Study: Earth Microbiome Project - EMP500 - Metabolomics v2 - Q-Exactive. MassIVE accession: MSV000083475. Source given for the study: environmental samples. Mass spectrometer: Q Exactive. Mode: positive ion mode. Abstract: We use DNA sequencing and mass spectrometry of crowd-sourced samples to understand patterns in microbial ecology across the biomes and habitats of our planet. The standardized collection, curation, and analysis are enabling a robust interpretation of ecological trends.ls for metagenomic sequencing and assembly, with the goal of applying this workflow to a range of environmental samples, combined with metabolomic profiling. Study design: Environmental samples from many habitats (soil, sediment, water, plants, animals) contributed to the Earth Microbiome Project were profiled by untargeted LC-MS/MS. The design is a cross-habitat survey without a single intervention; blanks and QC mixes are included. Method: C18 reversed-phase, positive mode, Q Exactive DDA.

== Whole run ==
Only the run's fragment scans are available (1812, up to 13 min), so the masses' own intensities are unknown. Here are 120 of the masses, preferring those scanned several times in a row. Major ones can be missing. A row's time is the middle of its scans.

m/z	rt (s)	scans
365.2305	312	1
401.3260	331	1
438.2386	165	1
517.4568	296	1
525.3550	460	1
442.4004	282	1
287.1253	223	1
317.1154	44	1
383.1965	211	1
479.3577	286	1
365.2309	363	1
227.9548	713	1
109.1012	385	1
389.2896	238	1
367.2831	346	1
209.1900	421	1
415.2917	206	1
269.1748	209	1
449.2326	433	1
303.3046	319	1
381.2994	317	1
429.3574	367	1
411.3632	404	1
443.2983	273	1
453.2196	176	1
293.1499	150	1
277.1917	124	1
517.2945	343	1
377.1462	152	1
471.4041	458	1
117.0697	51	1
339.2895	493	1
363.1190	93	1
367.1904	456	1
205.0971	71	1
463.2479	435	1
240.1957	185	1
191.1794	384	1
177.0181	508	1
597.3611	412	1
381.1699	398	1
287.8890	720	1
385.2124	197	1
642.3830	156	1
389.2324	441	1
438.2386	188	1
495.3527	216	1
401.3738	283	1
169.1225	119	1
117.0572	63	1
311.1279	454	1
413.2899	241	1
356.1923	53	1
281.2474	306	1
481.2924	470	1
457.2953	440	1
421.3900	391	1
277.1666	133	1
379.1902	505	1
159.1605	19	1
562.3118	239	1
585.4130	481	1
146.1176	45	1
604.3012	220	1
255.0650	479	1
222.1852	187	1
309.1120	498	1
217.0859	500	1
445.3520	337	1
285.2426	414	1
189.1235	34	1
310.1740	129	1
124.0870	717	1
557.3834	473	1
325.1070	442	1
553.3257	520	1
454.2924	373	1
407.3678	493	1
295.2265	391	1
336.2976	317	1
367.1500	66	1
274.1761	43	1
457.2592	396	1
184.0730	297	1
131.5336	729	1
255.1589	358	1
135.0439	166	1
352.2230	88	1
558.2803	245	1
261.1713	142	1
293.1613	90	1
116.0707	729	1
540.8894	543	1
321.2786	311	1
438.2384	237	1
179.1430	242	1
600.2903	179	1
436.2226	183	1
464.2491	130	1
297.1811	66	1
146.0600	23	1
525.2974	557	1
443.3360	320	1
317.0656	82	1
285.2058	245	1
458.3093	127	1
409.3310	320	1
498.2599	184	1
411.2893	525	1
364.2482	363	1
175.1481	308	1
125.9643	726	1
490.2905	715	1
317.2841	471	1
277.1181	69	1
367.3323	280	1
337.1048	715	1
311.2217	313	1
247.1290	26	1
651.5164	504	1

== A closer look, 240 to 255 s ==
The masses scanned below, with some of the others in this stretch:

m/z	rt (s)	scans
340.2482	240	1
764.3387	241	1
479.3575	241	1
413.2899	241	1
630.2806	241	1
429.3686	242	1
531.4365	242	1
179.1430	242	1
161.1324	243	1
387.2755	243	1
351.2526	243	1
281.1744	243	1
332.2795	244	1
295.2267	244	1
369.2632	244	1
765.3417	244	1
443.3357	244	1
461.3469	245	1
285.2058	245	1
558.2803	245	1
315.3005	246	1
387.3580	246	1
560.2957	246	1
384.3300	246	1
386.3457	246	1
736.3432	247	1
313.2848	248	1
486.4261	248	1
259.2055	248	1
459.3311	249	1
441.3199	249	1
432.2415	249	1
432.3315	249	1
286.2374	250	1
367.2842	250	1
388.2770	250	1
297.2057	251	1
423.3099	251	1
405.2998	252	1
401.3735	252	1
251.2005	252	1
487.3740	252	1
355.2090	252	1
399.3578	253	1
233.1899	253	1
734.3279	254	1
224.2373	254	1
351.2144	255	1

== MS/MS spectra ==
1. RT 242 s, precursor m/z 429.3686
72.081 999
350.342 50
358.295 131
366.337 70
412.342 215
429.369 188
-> The ion is C24H49N2O4+. Estimated probability 1.00.
Fragment ions: 429.369: C24H49N2O4+ precursor | 412.342: C24H46NO4+ | 366.337: C23H44NO2+ | 358.295: C20H40NO4+ | 350.342: C23H44NO+ | 72.081: C4H10N+

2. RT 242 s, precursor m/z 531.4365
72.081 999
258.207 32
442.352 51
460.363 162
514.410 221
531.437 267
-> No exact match. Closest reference: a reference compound, CCCCCCCCCCCCCCCCCCC(=O)NCCCCN ([M+H]+ 369.3839), shifted by +162.0528 (+C6H10O5). 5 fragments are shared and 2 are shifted. That gives C29H58N2O6 ([M+H]+). The link is tentative.
Fragment ions: 531.437: C29H59N2O6+ precursor | 514.410: C29H56NO6+ | 460.363: C25H50NO6+ | 72.081: C4H10N+

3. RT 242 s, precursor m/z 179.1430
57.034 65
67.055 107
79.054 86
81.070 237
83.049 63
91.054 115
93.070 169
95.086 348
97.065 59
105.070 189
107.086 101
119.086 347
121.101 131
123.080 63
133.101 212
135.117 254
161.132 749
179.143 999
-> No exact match. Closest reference: 10-Hydroxydecanoic acid, O=C(O)CCCCCCCCCO ([M+H-2H2O]+ 153.1274), shifted by +26.0157 (+C2H2). (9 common, 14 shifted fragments) That gives C12H19O+. Likely change: C2H2 more (two carbons and a double bond). The formula is firmer than the structure.
Fragment ions: 179.143: C12H19O+ precursor | 161.132: C12H17+ | 123.080: C8H11O+ | 119.086: C9H11+ | 107.086: C8H11+ | 105.070: C8H9+ | 97.065: C6H9O+ | 95.086: C7H11+ | 93.070: C7H9+ | 91.054: C7H7+ | 83.049: C5H7O+ | 81.070: C6H9+ | 79.054: C6H7+ | 67.055: C5H7+ | 57.034: C3H5O+

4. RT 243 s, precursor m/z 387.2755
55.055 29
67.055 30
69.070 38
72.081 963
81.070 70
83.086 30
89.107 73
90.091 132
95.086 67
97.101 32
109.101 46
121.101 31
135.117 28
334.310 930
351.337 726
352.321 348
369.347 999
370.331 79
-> Low-mass fragments fit 95.086 C7H11+, 90.091 C4H12NO+, 89.107 C4H13N2+, 81.070 C6H9+, 72.081 C4H10N+.

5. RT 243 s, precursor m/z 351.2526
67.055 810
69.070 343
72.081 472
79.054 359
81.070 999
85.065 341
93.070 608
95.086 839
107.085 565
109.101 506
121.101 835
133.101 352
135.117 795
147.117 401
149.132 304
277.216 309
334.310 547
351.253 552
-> Tentatively the lipid MG 18:3;O (C21H36O5, [M+H-H2O]+). Estimated probability 0.64.
Fragment ions: 351.253: C21H35O4+ precursor | 277.216: C18H29O2+ | 149.132: C11H17+ | 147.117: C11H15+ | 109.101: C8H13+ | 107.085: C8H11+ | 95.086: C7H11+ | 93.070: C7H9+ | 85.065: C5H9O+ | 81.070: C6H9+ | 79.054: C6H7+ | 69.070: C5H9+ | 67.055: C5H7+

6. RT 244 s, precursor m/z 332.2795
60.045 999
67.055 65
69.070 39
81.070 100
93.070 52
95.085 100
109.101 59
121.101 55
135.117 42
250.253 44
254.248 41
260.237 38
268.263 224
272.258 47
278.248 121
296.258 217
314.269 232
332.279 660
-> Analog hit: Cer 20:0;O3 | [M+H]+ | delta -28.0313 | -C2H4. (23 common, 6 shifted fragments) Likely C18H37NO4, observed as [M+H]+. The link is tentative.
Fragment ions: 332.279: C18H38NO4+ precursor | 314.269: C18H36NO3+ | 296.258: C18H34NO2+ | 278.248: C18H32NO+ | 272.258: C16H34NO2+ | 254.248: C16H32NO+ | 109.101: C8H13+ | 95.085: C7H11+ | 93.070: C7H9+ | 81.070: C6H9+ | 69.070: C5H9+ | 67.055: C5H7+ | 60.045: C2H6NO+

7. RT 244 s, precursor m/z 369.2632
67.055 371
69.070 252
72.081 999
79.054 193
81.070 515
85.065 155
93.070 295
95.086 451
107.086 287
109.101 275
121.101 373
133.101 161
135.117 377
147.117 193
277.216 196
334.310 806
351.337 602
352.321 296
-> Comes out with scan 5, and the two masses fit one molecule, C21H36O5, as [M+H-H2O]+ there and [M+H]+ here. That would make the ion C21H37O5+.
Fragment ions: 277.216: C18H29O2+ | 147.117: C11H15+ | 109.101: C8H13+ | 107.086: C8H11+ | 95.086: C7H11+ | 93.070: C7H9+ | 85.065: C5H9O+ | 81.070: C6H9+ | 79.054: C6H7+ | 69.070: C5H9+ | 67.055: C5H7+

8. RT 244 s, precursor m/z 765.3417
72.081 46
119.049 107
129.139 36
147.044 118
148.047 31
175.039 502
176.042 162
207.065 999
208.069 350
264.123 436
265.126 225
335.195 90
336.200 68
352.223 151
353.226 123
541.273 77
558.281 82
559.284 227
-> Ion C40H50N3O12+, likely [M+H]+ of C40H49N3O12; structure open. The selected precursor is its M+1 isotope peak. Estimated probability 0.81.

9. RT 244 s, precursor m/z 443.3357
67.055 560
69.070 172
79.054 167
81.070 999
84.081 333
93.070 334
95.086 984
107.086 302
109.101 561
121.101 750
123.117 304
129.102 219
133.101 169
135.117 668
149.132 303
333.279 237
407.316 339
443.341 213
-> Low-mass fragments fit 149.132 C11H17+, 129.102 C6H13N2O+, 109.101 C8H13+, 107.086 C8H11+, 95.086 C7H11+, 93.070 C7H9+, 84.081 C5H10N+, 81.070 C6H9+, 79.054 C6H7+, 69.070 C5H9+, 67.055 C5H7+.

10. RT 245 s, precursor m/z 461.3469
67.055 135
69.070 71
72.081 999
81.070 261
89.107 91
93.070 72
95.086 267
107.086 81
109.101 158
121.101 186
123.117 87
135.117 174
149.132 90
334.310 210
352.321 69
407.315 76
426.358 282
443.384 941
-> Low-mass fragments fit 149.132 C11H17+, 109.101 C8H13+, 107.086 C8H11+, 95.086 C7H11+, 93.070 C7H9+, 89.107 C4H13N2+, 81.070 C6H9+, 72.081 C4H10N+, 69.070 C5H9+, 67.055 C5H7+.

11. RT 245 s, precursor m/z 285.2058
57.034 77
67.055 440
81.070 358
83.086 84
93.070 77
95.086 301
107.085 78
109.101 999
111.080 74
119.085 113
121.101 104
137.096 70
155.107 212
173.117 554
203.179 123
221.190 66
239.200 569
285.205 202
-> The ion is C16H29O4+. Estimated probability 0.99.
Fragment ions: 285.205: C16H29O4+ precursor | 239.200: C15H27O2+ | 221.190: C15H25O+ | 203.179: C15H23+ | 173.117: C9H17O3+ | 155.107: C9H15O2+ | 137.096: C9H13O+ | 119.085: C9H11+ | 111.080: C7H11O+ | 109.101: C8H13+ | 107.085: C8H11+ | 95.086: C7H11+ | 93.070: C7H9+ | 83.086: C6H11+ | 81.070: C6H9+ | 67.055: C5H7+ | 57.034: C3H5O+

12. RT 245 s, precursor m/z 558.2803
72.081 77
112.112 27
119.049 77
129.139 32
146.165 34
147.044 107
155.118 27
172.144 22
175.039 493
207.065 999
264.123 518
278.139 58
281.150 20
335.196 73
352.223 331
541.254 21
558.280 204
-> [M+H]+ of C29H39N3O8; a weak lead is N(1),N(8)-bis(sinapoyl)-spermidine, COc1cc(C=CC(=O)NCCCCNCCCNC(=O)C=Cc2cc(OC)c(O)c(OC)c2)cc(OC)c1O or something close to it. Estimated probability 0.51.
Fragment ions: 558.280: C29H40N3O8+ precursor | 352.223: C18H30N3O4+ | 335.196: C18H27N2O4+ | 278.139: C15H20NO4+ | 264.123: C14H18NO4+ | 207.065: C11H11O4+ | 175.039: C10H7O3+ | 147.044: C9H7O2+ | 119.049: C8H7O+ | 72.081: C4H10N+
Candidates for C29H39N3O8 [M+H]+, with the chance of each: 33% N(1),N(8)-bis(sinapoyl)-spermidine, COc1cc(C=CC(=O)NCCCCNCCCNC(=O)C=Cc2cc(OC)c(O)c(OC)c2)cc(OC)c1O | 11% COc1cc(C=CC(=O)NCCCCN(CCCN)C(=O)C=Cc2cc(OC)c(O)c(OC)c2)cc(OC)c1O | 9% COc1cc(C=CC(=O)NCCCN(CCCCN)C(=O)C=Cc2cc(OC)c(O)c(OC)c2)cc(OC)c1O | 47% not listed

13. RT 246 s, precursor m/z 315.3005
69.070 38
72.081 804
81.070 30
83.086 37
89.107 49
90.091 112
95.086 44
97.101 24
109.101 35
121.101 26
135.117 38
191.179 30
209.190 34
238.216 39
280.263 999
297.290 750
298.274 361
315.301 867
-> Level 3: related to the [M+H]+ ion of 3-hydroxytetradecanoyl cadaverine, CCCCCCCCCCCC(O)CC(=O)NCCCCCN, with -CH2 (-14.0157 Da). 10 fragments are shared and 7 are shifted. So [M+H]+ of C18H38N2O2. Probably one CH2 fewer (demethylated form or lower homolog); the site is not known. The link is tentative.
Fragment ions: 315.301: C18H39N2O2+ precursor | 298.274: C18H36NO2+ | 297.290: C18H37N2O+ | 280.263: C18H34NO+ | 238.216: C15H28NO+ | 109.101: C8H13+ | 97.101: C7H13+ | 95.086: C7H11+ | 89.107: C4H13N2+ | 83.086: C6H11+ | 81.070: C6H9+ | 72.081: C4H10N+ | 69.070: C5H9+

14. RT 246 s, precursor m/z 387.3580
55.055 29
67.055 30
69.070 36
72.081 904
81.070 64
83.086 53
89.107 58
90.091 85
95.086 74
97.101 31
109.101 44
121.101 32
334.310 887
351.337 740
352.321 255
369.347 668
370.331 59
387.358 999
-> Level 3: related to the [M+H]+ ion of Deoxycholyl putrescine, CC(CCC(=O)NCCCCN)C1CCC2C3CCC4CC(O)CCC4(C)C3CC(O)C12C, with -C6H4 (-76.0313 Da). 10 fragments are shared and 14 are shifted. That gives C22H46N2O3 ([M+H]+). Treat the relationship as a lead only.
Fragment ions: 387.358: C22H47N2O3+ precursor | 370.331: C22H44NO3+ | 369.347: C22H45N2O2+ | 352.321: C22H42NO2+ | 351.337: C22H43N2O+ | 334.310: C22H40NO+ | 109.101: C8H13+ | 97.101: C7H13+ | 95.086: C7H11+ | 89.107: C4H13N2+ | 83.086: C6H11+ | 72.081: C4H10N+ | 69.070: C5H9+

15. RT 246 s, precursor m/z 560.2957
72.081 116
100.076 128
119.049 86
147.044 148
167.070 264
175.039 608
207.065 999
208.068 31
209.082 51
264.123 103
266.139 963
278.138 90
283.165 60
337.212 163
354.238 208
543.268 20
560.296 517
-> Ion C29H42N3O8+, likely [M+H]+ of C29H41N3O8; structure open. Estimated probability 0.96.
Fragment ions: 560.296: C29H42N3O8+ precursor | 354.238: C18H32N3O4+ | 337.212: C18H29N2O4+ | 283.165: C14H23N2O4+ | 278.138: C15H20NO4+ | 266.139: C14H20NO4+ | 264.123: C14H18NO4+ | 207.065: C11H11O4+ | 175.039: C10H7O3+ | 167.070: C9H11O3+ | 147.044: C9H7O2+ | 119.049: C8H7O+ | 100.076: C5H10NO+ | 72.081: C4H10N+
Candidates for C29H41N3O8 [M+H]+, with the chance of each: 19% COc1cc(C=CC(=O)NCCCCNCCCNC(=O)CCc2cc(OC)c(O)c(OC)c2)cc(OC)c1O (in silico) | 81% not listed

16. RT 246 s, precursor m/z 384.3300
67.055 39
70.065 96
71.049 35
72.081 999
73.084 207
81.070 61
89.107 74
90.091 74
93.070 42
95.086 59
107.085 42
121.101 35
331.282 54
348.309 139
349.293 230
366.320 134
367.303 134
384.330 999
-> Losses from the precursor: NH3 to 367.303, H2O to 366.320, H2O + NH3 to 349.293, 2 H2O to 348.309. Low-mass fragments fit 95.086 C7H11+, 90.091 C4H12NO+, 89.107 C4H13N2+, 81.070 C6H9+, 72.081 C4H10N+, 70.065 C4H8N+. Tentative formulas, best first: C23H46NOS+, score 0.11.

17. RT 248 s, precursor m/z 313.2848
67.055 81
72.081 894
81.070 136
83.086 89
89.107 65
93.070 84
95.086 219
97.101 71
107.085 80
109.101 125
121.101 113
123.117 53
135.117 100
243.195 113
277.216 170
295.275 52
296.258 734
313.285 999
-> Ion C18H37N2O2+, likely [M+H]+ of C18H36N2O2; structure open. Estimated probability 0.94.
Fragment ions: 313.285: C18H37N2O2+ precursor | 296.258: C18H34NO2+ | 295.275: C18H35N2O+ | 109.101: C8H13+ | 107.085: C8H11+ | 97.101: C7H13+ | 95.086: C7H11+ | 93.070: C7H9+ | 89.107: C4H13N2+ | 83.086: C6H11+ | 81.070: C6H9+ | 72.081: C4H10N+ | 67.055: C5H7+
Candidates for C18H36N2O2 [M+H]+, with the chance of each: 10% CCCCC(=O)CCCCCCCCC(=O)NCCCCN (in silico) | 3% CCC(=O)CCCCCCCCCCC(=O)NCCCCN (in silico) | 87% not listed

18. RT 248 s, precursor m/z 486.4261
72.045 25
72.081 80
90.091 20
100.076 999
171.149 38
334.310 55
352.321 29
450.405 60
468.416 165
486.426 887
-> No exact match. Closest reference: N-acetyl-spermidine-CDCA, CC(=O)NCCCCNCCCNC(=O)CCC(C)C1CCC2C3C(O)CC4CC(O)CCC4(C)C3CCC12C ([M+H]+ 562.4578), shifted by -76.0313 (-C6H4). 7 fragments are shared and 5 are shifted. So [M+H]+ of C27H55N3O4.
Fragment ions: 486.426: C27H56N3O4+ precursor | 468.416: C27H54N3O3+ | 450.405: C27H52N3O2+ | 352.321: C22H42NO2+ | 171.149: C9H19N2O+ | 100.076: C5H10NO+ | 72.081: C4H10N+ | 72.045: C3H6NO+

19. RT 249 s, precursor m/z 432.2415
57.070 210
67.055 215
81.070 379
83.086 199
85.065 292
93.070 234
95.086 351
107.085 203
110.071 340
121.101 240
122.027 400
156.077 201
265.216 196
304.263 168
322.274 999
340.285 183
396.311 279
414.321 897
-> Low-mass fragments fit 156.077 C6H10N3O2+, 110.071 C5H8N3+, 107.085 C8H11+, 95.086 C7H11+, 93.070 C7H9+, 85.065 C5H9O+, 83.086 C6H11+, 81.070 C6H9+, 67.055 C5H7+, 57.070 C4H9+.

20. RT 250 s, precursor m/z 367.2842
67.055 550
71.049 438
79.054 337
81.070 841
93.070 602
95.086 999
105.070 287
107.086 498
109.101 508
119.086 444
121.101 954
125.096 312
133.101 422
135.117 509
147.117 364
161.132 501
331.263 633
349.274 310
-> Ion C22H39O4+, likely [M+H]+ of C22H38O4; structure open. Estimated probability 0.78.
Fragment ions: 349.274: C22H37O3+ | 331.263: C22H35O2+ | 161.132: C12H17+ | 147.117: C11H15+ | 125.096: C8H13O+ | 119.086: C9H11+ | 109.101: C8H13+ | 107.086: C8H11+ | 105.070: C8H9+ | 95.086: C7H11+ | 93.070: C7H9+ | 81.070: C6H9+ | 79.054: C6H7+ | 71.049: C4H7O+ | 67.055: C5H7+

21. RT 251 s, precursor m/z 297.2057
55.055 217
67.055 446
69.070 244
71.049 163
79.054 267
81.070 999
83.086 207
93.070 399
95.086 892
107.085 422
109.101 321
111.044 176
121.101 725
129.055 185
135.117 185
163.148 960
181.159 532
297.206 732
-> The ion is C17H29O4+. Estimated probability 0.98.
Fragment ions: 297.206: C17H29O4+ precursor | 181.159: C12H21O+ | 163.148: C12H19+ | 129.055: C6H9O3+ | 111.044: C6H7O2+ | 109.101: C8H13+ | 107.085: C8H11+ | 95.086: C7H11+ | 93.070: C7H9+ | 83.086: C6H11+ | 81.070: C6H9+ | 79.054: C6H7+ | 71.049: C4H7O+ | 69.070: C5H9+ | 67.055: C5H7+ | 55.055: C4H7+

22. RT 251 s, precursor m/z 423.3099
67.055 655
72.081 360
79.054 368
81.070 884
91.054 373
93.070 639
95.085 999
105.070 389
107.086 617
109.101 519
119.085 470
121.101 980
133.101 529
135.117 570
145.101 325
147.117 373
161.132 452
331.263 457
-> The ion is C25H43O5+. Estimated probability 0.99.
Fragment ions: 331.263: C22H35O2+ | 161.132: C12H17+ | 147.117: C11H15+ | 145.101: C11H13+ | 119.085: C9H11+ | 109.101: C8H13+ | 107.086: C8H11+ | 105.070: C8H9+ | 95.085: C7H11+ | 93.070: C7H9+ | 91.054: C7H7+ | 81.070: C6H9+ | 79.054: C6H7+ | 67.055: C5H7+

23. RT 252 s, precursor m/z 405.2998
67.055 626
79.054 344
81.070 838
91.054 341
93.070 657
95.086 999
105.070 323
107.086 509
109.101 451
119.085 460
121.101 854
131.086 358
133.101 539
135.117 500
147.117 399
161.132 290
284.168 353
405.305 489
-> The ion is C25H41O4+. Estimated probability 0.92.
Fragment ions: 161.132: C12H17+ | 147.117: C11H15+ | 131.086: C10H11+ | 119.085: C9H11+ | 109.101: C8H13+ | 107.086: C8H11+ | 105.070: C8H9+ | 95.086: C7H11+ | 93.070: C7H9+ | 91.054: C7H7+ | 81.070: C6H9+ | 79.054: C6H7+ | 67.055: C5H7+

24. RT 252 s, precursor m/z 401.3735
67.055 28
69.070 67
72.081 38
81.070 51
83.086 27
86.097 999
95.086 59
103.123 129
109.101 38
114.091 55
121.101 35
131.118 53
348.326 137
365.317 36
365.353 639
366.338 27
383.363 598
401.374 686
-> Ion C23H49N2O3+, likely [M+H]+ of C23H48N2O3; structure open. Estimated probability 0.97.
Fragment ions: 401.374: C23H49N2O3+ precursor | 383.363: C23H47N2O2+ | 365.353: C23H45N2O+ | 348.326: C23H42NO+ | 131.118: C6H15N2O+ | 114.091: C6H12NO+ | 103.123: C5H15N2+ | 95.086: C7H11+ | 86.097: C5H12N+ | 81.070: C6H9+ | 69.070: C5H9+
Candidates for C23H48N2O3 [M+H]+, with the chance of each: 12% CCCCCCCCC(O)C(O)CCCCCCCC(=O)NCCCCCN (in silico) | 88% not listed

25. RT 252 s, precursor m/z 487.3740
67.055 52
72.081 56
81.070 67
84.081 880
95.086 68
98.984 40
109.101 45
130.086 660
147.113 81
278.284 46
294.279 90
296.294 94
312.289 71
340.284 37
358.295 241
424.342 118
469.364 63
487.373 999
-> Ion C26H51N2O6+, likely [M+H]+ of C26H50N2O6; structure open. Estimated probability 0.96.
Fragment ions: 487.373: C26H51N2O6+ precursor | 469.364: C26H49N2O5+ | 424.342: C25H46NO4+ | 358.295: C20H40NO4+ | 340.284: C20H38NO3+ | 312.289: C19H38NO2+ | 296.294: C19H38NO+ | 294.279: C19H36NO+ | 278.284: C19H36N+ | 147.113: C6H15N2O2+ | 130.086: C6H12NO2+ | 109.101: C8H13+ | 95.086: C7H11+ | 84.081: C5H10N+ | 81.070: C6H9+ | 72.081: C4H10N+ | 67.055: C5H7+
Candidates for C26H50N2O6 [M+H]+, with the chance of each: 19% NCCCCC(NC(CCCCCCCCCCCCCCCCCC(=O)O)C(=O)O)C(=O)O (in silico) | 81% not listed

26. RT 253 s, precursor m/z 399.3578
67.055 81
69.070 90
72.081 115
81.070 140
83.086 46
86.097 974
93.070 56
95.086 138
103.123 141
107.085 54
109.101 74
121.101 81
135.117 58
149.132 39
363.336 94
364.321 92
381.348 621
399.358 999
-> Ion C23H47N2O3+, likely [M+H]+ of C23H46N2O3; structure open. Estimated probability 0.94. Likely class: Fatty Acyls.
Fragment ions: 399.358: C23H47N2O3+ precursor | 381.348: C23H45N2O2+ | 364.321: C23H42NO2+ | 363.336: C23H43N2O+ | 149.132: C11H17+ | 109.101: C8H13+ | 107.085: C8H11+ | 103.123: C5H15N2+ | 95.086: C7H11+ | 93.070: C7H9+ | 86.097: C5H12N+ | 83.086: C6H11+ | 81.070: C6H9+ | 72.081: C4H10N+ | 69.070: C5H9+ | 67.055: C5H7+

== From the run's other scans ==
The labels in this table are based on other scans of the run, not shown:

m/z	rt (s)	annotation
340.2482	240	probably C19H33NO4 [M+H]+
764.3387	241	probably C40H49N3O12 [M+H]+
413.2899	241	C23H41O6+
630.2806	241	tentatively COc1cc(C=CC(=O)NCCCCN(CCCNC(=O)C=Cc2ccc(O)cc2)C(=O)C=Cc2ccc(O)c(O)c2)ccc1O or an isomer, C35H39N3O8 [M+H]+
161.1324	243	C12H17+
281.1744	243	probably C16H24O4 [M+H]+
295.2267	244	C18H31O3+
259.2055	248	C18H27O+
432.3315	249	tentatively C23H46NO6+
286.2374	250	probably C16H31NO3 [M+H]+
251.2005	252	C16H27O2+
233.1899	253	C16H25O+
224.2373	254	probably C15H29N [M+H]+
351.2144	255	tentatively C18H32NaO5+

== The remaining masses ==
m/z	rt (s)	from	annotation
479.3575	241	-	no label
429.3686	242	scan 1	C24H49N2O4+
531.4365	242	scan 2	probably C29H58N2O6 [M+H]+
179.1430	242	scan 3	C12H19O+
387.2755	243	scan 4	no label
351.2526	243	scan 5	tentatively MG 18:3;O, C21H36O5 [M+H-H2O]+
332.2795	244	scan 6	probably C18H37NO4 [M+H]+
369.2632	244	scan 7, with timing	probably [M+H]+ of the molecule that gives 351.2526 (tentatively MG 18:3;O)
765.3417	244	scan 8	perhaps an isotope peak of C40H50N3O12+
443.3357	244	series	probably an ethoxylated polymer, in a series with steps of C2H4O
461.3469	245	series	probably an ethoxylated polymer, in a series with steps of C2H4O
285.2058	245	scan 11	C16H29O4+
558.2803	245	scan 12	tentatively N(1),N(8)-bis(sinapoyl)-spermidine or an isomer, C29H39N3O8 [M+H]+
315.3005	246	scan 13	probably C18H38N2O2 [M+H]+
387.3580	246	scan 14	probably C22H46N2O3 [M+H]+
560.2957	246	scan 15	probably C29H41N3O8 [M+H]+
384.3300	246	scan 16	no label
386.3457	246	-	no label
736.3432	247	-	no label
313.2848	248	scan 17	probably C18H36N2O2 [M+H]+
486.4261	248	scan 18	probably C27H55N3O4 [M+H]+
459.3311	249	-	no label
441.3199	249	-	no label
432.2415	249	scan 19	no label
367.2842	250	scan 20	probably C22H38O4 [M+H]+
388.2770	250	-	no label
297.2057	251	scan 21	C17H29O4+
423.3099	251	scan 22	C25H43O5+
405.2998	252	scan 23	C25H41O4+
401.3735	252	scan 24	probably C23H48N2O3 [M+H]+
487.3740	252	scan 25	probably C26H50N2O6 [M+H]+
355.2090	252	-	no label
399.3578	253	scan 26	probably C23H46N2O3 [M+H]+
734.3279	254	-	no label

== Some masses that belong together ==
- At 243 s, 2 masses probably come from one molecule, tentatively MG 18:3;O (C21H36O5): 351.2526 [M+H-H2O]+ and 369.2632 [M+H]+.